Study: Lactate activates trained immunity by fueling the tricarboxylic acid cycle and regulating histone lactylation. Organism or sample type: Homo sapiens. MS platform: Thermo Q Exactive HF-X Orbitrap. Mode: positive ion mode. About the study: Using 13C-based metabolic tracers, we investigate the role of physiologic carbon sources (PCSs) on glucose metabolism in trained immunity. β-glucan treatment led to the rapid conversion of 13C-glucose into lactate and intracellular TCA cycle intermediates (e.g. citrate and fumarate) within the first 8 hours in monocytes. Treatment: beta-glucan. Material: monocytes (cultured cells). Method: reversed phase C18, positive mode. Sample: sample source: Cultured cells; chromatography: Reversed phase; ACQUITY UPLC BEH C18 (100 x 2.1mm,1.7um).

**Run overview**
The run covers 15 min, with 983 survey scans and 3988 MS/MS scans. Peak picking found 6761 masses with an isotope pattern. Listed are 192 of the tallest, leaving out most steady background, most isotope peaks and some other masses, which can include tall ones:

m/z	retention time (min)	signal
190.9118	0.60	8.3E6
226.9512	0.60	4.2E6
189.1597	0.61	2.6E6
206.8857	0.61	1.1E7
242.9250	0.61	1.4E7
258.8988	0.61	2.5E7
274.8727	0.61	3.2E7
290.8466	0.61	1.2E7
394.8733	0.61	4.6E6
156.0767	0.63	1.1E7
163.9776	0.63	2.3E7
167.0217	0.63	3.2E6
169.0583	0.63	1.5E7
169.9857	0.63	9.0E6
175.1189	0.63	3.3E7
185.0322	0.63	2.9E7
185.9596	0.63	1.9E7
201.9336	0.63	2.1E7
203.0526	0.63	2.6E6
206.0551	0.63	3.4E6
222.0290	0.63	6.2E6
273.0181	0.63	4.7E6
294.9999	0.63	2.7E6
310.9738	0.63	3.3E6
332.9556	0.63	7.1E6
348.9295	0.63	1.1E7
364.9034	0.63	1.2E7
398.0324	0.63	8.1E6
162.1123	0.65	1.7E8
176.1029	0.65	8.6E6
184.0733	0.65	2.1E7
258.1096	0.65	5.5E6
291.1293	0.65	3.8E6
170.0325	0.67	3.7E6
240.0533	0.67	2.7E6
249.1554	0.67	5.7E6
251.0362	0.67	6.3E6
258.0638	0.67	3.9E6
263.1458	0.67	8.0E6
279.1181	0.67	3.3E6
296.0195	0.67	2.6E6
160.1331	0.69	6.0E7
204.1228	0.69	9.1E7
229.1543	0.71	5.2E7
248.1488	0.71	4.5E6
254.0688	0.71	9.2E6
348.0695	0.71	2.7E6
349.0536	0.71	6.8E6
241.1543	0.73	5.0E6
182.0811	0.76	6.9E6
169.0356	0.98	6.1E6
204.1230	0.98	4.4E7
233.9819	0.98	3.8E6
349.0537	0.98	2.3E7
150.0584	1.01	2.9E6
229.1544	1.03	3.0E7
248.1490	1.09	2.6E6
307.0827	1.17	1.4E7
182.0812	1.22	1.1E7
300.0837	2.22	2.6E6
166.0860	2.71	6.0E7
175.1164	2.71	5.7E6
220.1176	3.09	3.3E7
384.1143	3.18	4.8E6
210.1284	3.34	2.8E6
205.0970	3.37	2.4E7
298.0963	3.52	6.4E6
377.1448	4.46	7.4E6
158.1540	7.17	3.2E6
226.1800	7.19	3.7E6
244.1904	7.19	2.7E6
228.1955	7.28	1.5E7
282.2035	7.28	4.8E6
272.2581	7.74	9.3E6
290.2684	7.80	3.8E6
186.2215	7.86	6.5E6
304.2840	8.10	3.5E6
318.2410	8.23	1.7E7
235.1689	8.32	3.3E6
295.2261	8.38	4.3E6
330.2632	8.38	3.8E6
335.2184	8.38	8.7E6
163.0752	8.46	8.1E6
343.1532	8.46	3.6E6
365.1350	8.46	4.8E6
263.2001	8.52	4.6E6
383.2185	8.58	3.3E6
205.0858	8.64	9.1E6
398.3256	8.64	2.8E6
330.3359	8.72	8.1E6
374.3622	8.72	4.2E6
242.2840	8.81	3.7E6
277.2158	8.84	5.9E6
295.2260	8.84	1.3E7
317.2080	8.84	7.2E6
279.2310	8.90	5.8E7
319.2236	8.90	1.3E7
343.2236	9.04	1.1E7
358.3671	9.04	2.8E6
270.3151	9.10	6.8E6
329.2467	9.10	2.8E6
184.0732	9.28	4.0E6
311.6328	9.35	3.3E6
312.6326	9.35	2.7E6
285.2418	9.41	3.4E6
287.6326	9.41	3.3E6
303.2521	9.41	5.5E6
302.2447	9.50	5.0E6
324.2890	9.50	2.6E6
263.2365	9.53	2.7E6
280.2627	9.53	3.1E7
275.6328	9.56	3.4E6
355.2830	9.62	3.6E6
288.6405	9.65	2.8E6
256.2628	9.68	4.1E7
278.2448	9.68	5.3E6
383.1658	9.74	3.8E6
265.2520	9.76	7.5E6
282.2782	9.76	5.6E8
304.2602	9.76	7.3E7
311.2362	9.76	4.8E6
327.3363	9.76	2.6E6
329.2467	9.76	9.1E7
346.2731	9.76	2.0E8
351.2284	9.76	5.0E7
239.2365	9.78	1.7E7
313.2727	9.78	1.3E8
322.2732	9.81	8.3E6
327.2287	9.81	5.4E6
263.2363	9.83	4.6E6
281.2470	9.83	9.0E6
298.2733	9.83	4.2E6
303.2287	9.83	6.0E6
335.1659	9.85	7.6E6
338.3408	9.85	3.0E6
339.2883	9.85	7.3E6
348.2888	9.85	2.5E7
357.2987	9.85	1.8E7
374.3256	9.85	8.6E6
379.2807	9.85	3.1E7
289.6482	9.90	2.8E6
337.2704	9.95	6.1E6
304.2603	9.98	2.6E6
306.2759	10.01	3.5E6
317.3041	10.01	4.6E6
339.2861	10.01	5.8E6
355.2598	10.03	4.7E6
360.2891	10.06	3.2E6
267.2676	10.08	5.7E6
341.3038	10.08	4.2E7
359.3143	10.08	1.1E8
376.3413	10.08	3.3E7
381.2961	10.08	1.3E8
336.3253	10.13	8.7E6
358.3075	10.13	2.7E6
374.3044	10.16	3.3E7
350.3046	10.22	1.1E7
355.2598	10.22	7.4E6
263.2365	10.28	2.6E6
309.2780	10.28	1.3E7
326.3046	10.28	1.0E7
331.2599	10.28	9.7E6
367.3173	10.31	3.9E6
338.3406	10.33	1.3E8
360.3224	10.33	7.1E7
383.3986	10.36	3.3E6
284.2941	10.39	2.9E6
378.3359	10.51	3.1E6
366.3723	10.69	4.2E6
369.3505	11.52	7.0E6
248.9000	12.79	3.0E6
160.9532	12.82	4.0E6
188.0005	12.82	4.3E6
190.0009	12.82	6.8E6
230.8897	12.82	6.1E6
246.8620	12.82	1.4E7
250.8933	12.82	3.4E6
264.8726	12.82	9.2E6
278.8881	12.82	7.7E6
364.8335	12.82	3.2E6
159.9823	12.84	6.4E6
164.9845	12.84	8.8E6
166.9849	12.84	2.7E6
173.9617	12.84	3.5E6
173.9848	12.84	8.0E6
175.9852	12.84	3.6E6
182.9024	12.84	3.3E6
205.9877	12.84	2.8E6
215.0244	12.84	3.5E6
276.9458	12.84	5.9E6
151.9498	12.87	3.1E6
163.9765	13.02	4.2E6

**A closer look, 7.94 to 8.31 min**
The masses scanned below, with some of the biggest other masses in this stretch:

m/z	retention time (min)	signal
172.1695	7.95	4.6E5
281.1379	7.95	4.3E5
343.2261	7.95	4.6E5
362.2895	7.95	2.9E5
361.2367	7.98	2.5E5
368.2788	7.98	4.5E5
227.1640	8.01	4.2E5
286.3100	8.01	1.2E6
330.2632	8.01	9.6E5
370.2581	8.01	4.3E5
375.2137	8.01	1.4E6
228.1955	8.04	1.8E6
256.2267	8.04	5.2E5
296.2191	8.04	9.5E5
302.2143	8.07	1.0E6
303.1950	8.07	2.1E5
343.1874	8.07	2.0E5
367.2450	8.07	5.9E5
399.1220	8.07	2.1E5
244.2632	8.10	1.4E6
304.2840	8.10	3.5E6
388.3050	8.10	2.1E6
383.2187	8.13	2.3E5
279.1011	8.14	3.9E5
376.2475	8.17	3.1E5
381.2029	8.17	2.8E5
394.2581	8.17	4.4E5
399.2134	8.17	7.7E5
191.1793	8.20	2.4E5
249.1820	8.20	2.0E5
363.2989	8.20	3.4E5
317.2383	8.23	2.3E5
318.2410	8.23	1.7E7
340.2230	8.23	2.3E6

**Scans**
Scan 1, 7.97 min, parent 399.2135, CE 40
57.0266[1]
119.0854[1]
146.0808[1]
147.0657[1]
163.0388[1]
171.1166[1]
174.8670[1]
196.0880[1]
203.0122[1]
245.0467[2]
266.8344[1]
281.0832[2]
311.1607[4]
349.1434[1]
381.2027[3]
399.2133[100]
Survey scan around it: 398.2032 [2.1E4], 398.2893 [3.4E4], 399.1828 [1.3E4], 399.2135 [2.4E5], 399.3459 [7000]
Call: Best ion formula, uncertain: C22H32NaO5+.
Fragment ions:
399.2133: precursor
381.2027: C22H30NaO4+ loss of H2O
311.1607: C18H24NaO3+ loss of C4H8O2
196.0880: C14H12O+•
171.1166: C13H15+
163.0388: C9H7O3+
147.0657: C6H11O4+
119.0854: C9H11+

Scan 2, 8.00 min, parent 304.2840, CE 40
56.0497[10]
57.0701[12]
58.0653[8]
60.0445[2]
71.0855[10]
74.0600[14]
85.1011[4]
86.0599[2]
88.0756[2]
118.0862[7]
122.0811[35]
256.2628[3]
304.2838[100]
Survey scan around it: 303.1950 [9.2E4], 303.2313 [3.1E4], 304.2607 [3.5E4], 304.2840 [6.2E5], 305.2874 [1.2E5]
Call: [M+H]+ of C17H37NO3; a weak lead is N,N-bis(2-hydroxyethyl)tridecan-1-amine oxide, CCCCCCCCCCCCC[N+]([O-])(CCO)CCO or something close to it.
Fragment ions:
304.2838: precursor
256.2628: C16H34NO+ loss of CH4O2
122.0811: C4H12NO3+
118.0862: C5H12NO2+
88.0756: C4H10NO+
86.0599: C4H8NO+
85.1011: C6H13+
74.0600: C3H8NO+
71.0855: C5H11+
60.0445: C2H6NO+
58.0653: C3H8N+
57.0701: C4H9+
56.0497: C3H6N+

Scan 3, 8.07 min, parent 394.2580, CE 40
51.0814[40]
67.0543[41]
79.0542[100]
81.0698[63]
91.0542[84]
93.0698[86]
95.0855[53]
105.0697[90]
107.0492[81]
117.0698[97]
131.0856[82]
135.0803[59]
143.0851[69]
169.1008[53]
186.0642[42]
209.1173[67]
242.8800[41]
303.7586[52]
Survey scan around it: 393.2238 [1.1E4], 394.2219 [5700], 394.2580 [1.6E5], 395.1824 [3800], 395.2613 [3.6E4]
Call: Best ion formula, uncertain: C22H36NO5+.
Fragment ions:
209.1173: C12H17O3+
169.1008: C13H13+
143.0851: C11H11+
135.0803: C9H11O+
131.0856: C10H11+
117.0698: C9H9+
107.0492: C7H7O+
105.0697: C8H9+
95.0855: C7H11+
93.0698: C7H9+
91.0542: C7H7+
81.0698: C6H9+
79.0542: C6H7+
67.0543: C5H7+

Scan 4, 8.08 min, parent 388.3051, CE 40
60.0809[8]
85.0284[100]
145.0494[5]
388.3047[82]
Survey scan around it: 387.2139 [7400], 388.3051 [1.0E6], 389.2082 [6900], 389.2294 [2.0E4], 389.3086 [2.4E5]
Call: [M+H]+ of CAR 14:0;O, C21H41NO5 (rule-based lipid annotation).
Fragment ions:
388.3047: precursor
145.0494: C6H9O4+
85.0284: C4H5O2+
60.0809: C3H10N+

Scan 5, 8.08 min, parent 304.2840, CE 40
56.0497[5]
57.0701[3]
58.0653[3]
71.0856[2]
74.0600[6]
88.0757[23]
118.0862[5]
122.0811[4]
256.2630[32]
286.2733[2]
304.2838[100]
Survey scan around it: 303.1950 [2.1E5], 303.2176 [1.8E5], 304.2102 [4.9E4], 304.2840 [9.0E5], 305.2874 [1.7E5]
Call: Ion formula C17H38NO3+; adduct and structure open.
Fragment ions:
304.2838: precursor
286.2733: C17H36NO2+ loss of H2O
256.2630: C16H34NO+ loss of CH4O2
122.0811: C4H12NO3+
118.0862: C5H12NO2+
88.0757: C4H10NO+
74.0600: C3H8NO+
71.0856: C5H11+
58.0653: C3H8N+
57.0701: C4H9+
56.0497: C3H6N+

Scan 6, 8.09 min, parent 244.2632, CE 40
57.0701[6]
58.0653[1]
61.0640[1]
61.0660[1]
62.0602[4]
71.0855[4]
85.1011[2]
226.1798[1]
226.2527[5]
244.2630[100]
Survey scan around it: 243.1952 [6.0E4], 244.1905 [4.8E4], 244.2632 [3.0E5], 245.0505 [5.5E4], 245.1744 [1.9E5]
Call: Ion C15H34NO+, likely [M+H]+ of C15H33NO; structure open.
Candidates for C15H33NO [M+H]+, with the chance of each:
2-(tridecan-2-ylamino)ethanol, CCCCCCCCCCCC(C)NCCO (0.15)
something else (0.85)
Fragment ions:
244.2630: precursor
226.2527: C15H32N+ loss of H2O
85.1011: C6H13+
71.0855: C5H11+
62.0602: C2H8NO+
61.0640: C3H9O+
58.0653: C3H8N+
57.0701: C4H9+

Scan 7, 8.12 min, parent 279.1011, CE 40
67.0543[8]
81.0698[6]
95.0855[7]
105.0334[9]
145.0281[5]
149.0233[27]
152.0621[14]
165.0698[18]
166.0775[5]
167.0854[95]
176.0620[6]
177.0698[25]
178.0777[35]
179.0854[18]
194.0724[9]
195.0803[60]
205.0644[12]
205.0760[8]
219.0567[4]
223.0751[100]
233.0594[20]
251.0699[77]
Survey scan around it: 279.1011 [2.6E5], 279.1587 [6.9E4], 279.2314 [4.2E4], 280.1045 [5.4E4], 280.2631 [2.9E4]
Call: Ion formula C18H15O3+; adduct and structure open.
Fragment ions:
251.0699: C16H11O3+ loss of C2H4
233.0594: C16H9O2+ loss of C2H6O
223.0751: C15H11O2+ loss of C3H4O
205.0644: C15H9O+ loss of C3H6O2
195.0803: C14H11O+ loss of C4H4O2
179.0854: C14H11+
178.0777: C14H10+•
177.0698: C14H9+
167.0854: C13H11+
165.0698: C13H9+
152.0621: C12H8+•
149.0233: C8H5O3+
145.0281: C9H5O2+
105.0334: C7H5O+
81.0698: C6H9+
67.0543: C5H7+

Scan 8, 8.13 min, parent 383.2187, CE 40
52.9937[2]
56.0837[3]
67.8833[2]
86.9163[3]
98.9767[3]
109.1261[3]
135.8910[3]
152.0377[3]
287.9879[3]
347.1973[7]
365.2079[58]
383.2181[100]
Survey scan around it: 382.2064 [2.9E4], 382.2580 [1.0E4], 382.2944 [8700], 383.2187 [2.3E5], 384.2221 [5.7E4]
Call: A weak lead: FA 19:1;O3, C19H36O5, [M+K]+. Another ion of the same compound would help confirm this.
Fragment ions:
383.2181: precursor
365.2079: C19H34KO4+ loss of H2O
347.1973: C19H32KO3+ loss of 2 H2O

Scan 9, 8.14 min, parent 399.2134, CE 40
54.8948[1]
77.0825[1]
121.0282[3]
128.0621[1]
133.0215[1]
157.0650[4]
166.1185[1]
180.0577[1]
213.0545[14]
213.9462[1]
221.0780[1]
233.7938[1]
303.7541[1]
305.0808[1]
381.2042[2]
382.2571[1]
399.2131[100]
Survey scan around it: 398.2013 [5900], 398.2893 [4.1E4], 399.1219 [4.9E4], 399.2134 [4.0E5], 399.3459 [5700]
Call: Ion formula C22H32NaO5+; adduct and structure open. Another ion of the same compound would help confirm this.
Fragment ions:
399.2131: precursor
381.2042: C22H30NaO4+ loss of H2O
221.0780: C10H14NaO4+
213.0545: C13H9O3+
157.0650: C11H9O+
121.0282: C7H5O2+

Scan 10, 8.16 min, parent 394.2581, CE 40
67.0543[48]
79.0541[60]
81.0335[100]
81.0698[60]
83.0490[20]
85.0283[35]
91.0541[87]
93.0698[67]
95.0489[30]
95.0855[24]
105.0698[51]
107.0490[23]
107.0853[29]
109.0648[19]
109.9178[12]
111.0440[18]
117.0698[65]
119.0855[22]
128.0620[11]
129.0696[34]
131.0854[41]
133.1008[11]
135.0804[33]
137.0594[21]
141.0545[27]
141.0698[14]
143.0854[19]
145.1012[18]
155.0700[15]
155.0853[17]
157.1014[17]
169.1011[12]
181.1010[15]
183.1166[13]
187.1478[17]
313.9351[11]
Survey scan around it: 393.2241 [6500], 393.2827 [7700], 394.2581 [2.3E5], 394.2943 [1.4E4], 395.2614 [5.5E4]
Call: Ion formula C22H36NO5+; adduct and structure open.
Fragment ions:
187.1478: C14H19+
183.1166: C14H15+
181.1010: C14H13+
169.1011: C13H13+
157.1014: C12H13+
155.0853: C12H11+
155.0700: C8H11O3+
145.1012: C11H13+
143.0854: C11H11+
141.0698: C11H9+
141.0545: C7H9O3+
137.0594: C8H9O2+
135.0804: C9H11O+
133.1008: C10H13+
131.0854: C10H11+
129.0696: C10H9+
128.0620: C10H8+•
119.0855: C9H11+
117.0698: C9H9+
111.0440: C6H7O2+
109.0648: C7H9O+
107.0853: C8H11+
107.0490: C7H7O+
105.0698: C8H9+
95.0855: C7H11+
95.0489: C6H7O+
93.0698: C7H9+
91.0541: C7H7+
85.0283: C4H5O2+
83.0490: C5H7O+
81.0698: C6H9+
81.0335: C5H5O+
79.0541: C6H7+
67.0543: C5H7+

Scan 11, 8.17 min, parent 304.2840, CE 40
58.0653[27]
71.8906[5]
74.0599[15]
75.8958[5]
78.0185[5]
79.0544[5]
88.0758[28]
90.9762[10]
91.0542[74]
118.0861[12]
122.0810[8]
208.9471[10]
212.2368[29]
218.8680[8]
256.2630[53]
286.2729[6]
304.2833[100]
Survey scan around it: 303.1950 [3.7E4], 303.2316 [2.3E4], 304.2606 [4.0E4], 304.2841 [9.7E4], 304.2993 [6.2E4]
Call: [M+H]+ of C17H37NO3; a weak lead is N,N-bis(2-hydroxyethyl)tridecan-1-amine oxide, CCCCCCCCCCCCC[N+]([O-])(CCO)CCO or something close to it. Likely class: Organonitrogen compounds. The spectrum may be mixed.
Fragment ions:
304.2833: precursor
286.2729: C17H36NO2+ loss of H2O
256.2630: C16H34NO+ loss of CH4O2
212.2368: C14H30N+ loss of C3H8O3
122.0810: C4H12NO3+
118.0861: C5H12NO2+
91.0542: C7H7+
88.0758: C4H10NO+
79.0544: C6H7+
78.0185: CH4NO3+
74.0599: C3H8NO+
58.0653: C3H8N+

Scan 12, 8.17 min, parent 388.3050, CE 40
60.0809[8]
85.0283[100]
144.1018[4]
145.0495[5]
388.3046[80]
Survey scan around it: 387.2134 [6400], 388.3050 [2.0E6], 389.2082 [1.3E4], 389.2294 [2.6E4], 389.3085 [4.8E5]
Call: Fragments are those of a acylcarnitine. Mass fits CAR 14:0;O, C21H41NO5, as [M+H]+. Only the carbons, unsaturation and extra oxygens of the chain are known.
Fragment ions:
388.3046: precursor
145.0495: C6H9O4+
144.1018: C7H14NO2+
85.0283: C4H5O2+
60.0809: C3H10N+

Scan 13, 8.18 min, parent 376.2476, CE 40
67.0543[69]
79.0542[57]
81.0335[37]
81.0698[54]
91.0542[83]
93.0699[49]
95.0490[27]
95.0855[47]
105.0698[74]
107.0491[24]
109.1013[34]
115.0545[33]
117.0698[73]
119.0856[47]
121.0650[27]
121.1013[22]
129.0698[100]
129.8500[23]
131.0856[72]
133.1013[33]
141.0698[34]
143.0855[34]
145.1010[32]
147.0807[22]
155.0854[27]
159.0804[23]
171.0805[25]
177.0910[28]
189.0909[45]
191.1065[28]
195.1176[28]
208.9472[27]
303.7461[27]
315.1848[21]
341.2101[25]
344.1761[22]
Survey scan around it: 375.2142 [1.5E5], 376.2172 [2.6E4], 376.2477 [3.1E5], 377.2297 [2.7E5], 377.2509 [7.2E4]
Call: Best ion formula, uncertain: C22H34NO4+.
Fragment ions:
341.2101: C22H29O3+ loss of H2O + NH3
195.1176: C15H15+
191.1065: C12H15O2+
189.0909: C12H13O2+
177.0910: C11H13O2+
171.0805: C12H11O+
159.0804: C11H11O+
155.0854: C12H11+
147.0807: C10H11O+
145.1010: C11H13+
143.0855: C11H11+
141.0698: C11H9+
133.1013: C10H13+
131.0856: C10H11+
129.0698: C10H9+
121.1013: C9H13+
121.0650: C8H9O+
119.0856: C9H11+
117.0698: C9H9+
115.0545: C9H7+
109.1013: C8H13+
107.0491: C7H7O+
105.0698: C8H9+
95.0855: C7H11+
95.0490: C6H7O+
93.0699: C7H9+
91.0542: C7H7+
81.0698: C6H9+
81.0335: C5H5O+
79.0542: C6H7+
67.0543: C5H7+

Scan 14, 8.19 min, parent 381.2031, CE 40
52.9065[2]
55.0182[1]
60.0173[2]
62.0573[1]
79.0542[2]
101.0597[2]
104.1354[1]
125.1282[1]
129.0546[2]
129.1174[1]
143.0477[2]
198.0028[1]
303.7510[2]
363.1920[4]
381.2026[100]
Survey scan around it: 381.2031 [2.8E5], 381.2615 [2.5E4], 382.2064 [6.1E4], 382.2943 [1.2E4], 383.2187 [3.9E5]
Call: This mass peaks at the same time as that of scan 1, whose fragments include this mass, so it may be a piece broken off in the ion source. From this scan alone: Best ion formula, uncertain: C22H30NaO4+. Another ion of the same compound would help confirm this.
Fragment ions:
381.2026: precursor
363.1920: C22H28NaO3+ loss of H2O
143.0477: C8H8NaO+
129.0546: C6H9O3+
101.0597: C5H9O2+
79.0542: C6H7+
55.0182: C3H3O+

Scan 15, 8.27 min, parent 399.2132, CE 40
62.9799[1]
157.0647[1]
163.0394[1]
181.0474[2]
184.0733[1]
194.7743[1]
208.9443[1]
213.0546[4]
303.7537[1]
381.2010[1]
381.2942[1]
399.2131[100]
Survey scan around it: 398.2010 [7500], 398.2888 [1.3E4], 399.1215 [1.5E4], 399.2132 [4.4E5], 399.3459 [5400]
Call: Candidate ion formulas, none certain: C22H32NaO5+ 0.78. If right, neutral C22H32O5, [M+Na]+. If C22H32NaO5+: assigned product ions: 213.0546 C13H9O3+, 181.0474 C7H10NaO4+, 163.0394 C9H7O3+, 157.0647 C11H9O+.

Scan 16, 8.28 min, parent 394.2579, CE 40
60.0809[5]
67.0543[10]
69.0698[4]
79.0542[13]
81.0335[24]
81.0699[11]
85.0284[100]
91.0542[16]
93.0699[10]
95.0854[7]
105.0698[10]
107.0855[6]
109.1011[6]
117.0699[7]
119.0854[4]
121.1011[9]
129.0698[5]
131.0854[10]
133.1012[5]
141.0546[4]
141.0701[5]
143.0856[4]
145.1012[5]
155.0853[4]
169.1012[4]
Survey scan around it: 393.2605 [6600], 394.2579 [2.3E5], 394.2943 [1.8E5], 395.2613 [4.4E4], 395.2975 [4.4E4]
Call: acylcarnitine; CAR 15:4;O; C22H35NO5; [M+H]+. Only the carbons, unsaturation and extra oxygens of the chain are known.
Fragment ions:
169.1012: C13H13+
155.0853: C12H11+
145.1012: C11H13+
143.0856: C11H11+
141.0701: C11H9+
141.0546: C7H9O3+
133.1012: C10H13+
131.0854: C10H11+
129.0698: C10H9+
121.1011: C9H13+
119.0854: C9H11+
117.0699: C9H9+
109.1011: C8H13+
107.0855: C8H11+
105.0698: C8H9+
95.0854: C7H11+
93.0699: C7H9+
91.0542: C7H7+
85.0284: C4H5O2+
81.0699: C6H9+
81.0335: C5H5O+
79.0542: C6H7+
69.0698: C5H9+
67.0543: C5H7+
60.0809: C3H10N+

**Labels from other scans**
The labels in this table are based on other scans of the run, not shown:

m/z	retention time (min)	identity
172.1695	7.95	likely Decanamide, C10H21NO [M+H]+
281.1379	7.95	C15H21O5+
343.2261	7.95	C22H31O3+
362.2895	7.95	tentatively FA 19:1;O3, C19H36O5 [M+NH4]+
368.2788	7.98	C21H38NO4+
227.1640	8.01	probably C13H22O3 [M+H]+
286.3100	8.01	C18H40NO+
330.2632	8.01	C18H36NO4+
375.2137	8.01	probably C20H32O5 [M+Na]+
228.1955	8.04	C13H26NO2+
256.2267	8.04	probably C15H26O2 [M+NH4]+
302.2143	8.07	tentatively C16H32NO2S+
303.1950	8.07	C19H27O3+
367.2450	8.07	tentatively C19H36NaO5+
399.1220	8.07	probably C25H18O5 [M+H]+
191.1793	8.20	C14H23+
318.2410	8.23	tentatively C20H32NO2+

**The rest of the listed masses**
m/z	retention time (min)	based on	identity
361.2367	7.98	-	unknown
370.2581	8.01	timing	probably [M+NH4]+ of the molecule that gives 375.2137 (C20H32O5)
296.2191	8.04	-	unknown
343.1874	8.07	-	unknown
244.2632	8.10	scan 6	probably C15H33NO [M+H]+
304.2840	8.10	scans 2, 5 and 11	tentatively N,N-bis(2-hydroxyethyl)tridecan-1-amine oxide or an isomer, C17H37NO3 [M+H]+, usually a lab contaminant
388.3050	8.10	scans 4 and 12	CAR 14:0;O, C21H41NO5 [M+H]+
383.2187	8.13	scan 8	tentatively FA 19:1;O3, C19H36O5 [M+K]+
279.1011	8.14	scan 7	C18H15O3+
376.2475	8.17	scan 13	tentatively C22H34NO4+
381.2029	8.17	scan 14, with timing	C22H30NaO4+, probably an in-source fragment of the molecule that gives 399.2134 (tentatively C22H32NaO5+)
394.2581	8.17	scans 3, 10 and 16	CAR 15:4;O, C22H35NO5 [M+H]+
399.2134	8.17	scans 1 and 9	tentatively C22H32NaO5+
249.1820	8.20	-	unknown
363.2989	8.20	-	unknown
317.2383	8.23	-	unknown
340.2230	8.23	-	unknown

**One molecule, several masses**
- At 8.01 min, 2 masses probably come from one molecule, C20H32O5: 375.2137 [M+Na]+ and 370.2581 [M+NH4]+.